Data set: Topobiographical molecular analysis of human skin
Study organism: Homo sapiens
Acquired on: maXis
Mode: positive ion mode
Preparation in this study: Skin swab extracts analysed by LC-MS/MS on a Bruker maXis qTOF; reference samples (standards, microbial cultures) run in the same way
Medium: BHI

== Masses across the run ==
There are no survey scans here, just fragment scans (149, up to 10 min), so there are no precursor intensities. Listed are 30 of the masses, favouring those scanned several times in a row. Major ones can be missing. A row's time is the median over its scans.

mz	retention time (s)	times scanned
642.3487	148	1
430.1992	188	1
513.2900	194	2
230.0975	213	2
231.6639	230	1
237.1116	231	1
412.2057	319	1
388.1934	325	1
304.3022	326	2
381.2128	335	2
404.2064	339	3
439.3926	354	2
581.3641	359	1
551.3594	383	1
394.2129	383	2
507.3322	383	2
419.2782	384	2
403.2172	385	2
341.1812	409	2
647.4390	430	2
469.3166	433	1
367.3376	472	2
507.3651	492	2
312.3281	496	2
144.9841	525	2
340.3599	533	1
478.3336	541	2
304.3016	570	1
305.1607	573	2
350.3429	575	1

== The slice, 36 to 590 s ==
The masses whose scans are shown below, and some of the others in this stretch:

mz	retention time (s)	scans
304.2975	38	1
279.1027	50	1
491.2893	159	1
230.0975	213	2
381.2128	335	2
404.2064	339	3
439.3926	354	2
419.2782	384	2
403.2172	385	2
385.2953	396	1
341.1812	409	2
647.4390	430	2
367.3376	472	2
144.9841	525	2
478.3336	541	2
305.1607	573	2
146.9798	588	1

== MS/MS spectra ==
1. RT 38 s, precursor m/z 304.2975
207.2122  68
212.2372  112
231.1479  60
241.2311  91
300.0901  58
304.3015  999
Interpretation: Best ion formula, uncertain: C21H38N+.

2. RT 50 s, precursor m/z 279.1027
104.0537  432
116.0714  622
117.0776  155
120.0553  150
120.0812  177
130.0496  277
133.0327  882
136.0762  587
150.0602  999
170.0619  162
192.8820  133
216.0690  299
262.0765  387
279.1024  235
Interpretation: Best ion formula, uncertain: C10H19N2O5S+. Class: Carboxylic acids and derivatives.
Peak assignments:
104.0537 = C4H10NS+
116.0714 = C5H10NO2+
120.0812 = C8H10N+
130.0496 = C5H8NO3+
133.0327 = C5H9O2S+
136.0762 = C8H10NO+
170.0619 = C8H12NOS+
216.0690 = C9H14NO3S+
279.1024 = precursor

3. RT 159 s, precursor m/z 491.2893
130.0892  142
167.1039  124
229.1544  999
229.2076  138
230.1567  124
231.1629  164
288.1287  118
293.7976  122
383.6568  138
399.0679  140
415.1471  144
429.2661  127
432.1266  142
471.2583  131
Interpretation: Best ion formula, uncertain: C25H39N4O6+. A better scan would help confirm this.

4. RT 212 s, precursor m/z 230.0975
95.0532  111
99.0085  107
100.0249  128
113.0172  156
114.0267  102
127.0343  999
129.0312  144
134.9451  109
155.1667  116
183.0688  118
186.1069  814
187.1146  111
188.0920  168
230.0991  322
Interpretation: Best ion formula, uncertain: C9H16N3O2S+. Some main peaks are unassigned, so the spectrum may be mixed.

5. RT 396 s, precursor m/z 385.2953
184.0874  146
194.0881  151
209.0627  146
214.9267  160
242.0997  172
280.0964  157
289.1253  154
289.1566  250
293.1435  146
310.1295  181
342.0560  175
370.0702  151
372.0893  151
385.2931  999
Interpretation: Best ion formula, uncertain: C20H42NaO5+. This ion alone may not settle the call. Some main peaks are unassigned, so the spectrum may be mixed.

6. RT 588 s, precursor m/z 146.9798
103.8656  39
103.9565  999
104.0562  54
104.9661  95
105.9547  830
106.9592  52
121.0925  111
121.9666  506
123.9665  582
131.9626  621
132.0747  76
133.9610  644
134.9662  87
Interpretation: Likely inorganic or metal-containing ion.

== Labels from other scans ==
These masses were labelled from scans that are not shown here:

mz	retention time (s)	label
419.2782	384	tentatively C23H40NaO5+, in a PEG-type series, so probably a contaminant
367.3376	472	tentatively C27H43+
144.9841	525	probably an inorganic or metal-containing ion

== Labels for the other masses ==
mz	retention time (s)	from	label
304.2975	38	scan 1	tentatively C21H38N+
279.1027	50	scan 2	tentatively C10H19N2O5S+
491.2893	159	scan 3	tentatively C25H39N4O6+
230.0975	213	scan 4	tentatively C9H16N3O2S+ (the spectrum may be mixed)
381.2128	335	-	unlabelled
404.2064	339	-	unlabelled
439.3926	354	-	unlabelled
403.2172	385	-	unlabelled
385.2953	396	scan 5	tentatively C20H42NaO5+ (the spectrum may be mixed)
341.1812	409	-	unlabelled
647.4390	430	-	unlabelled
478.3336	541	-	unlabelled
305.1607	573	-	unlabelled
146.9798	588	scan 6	probably an inorganic or metal-containing ion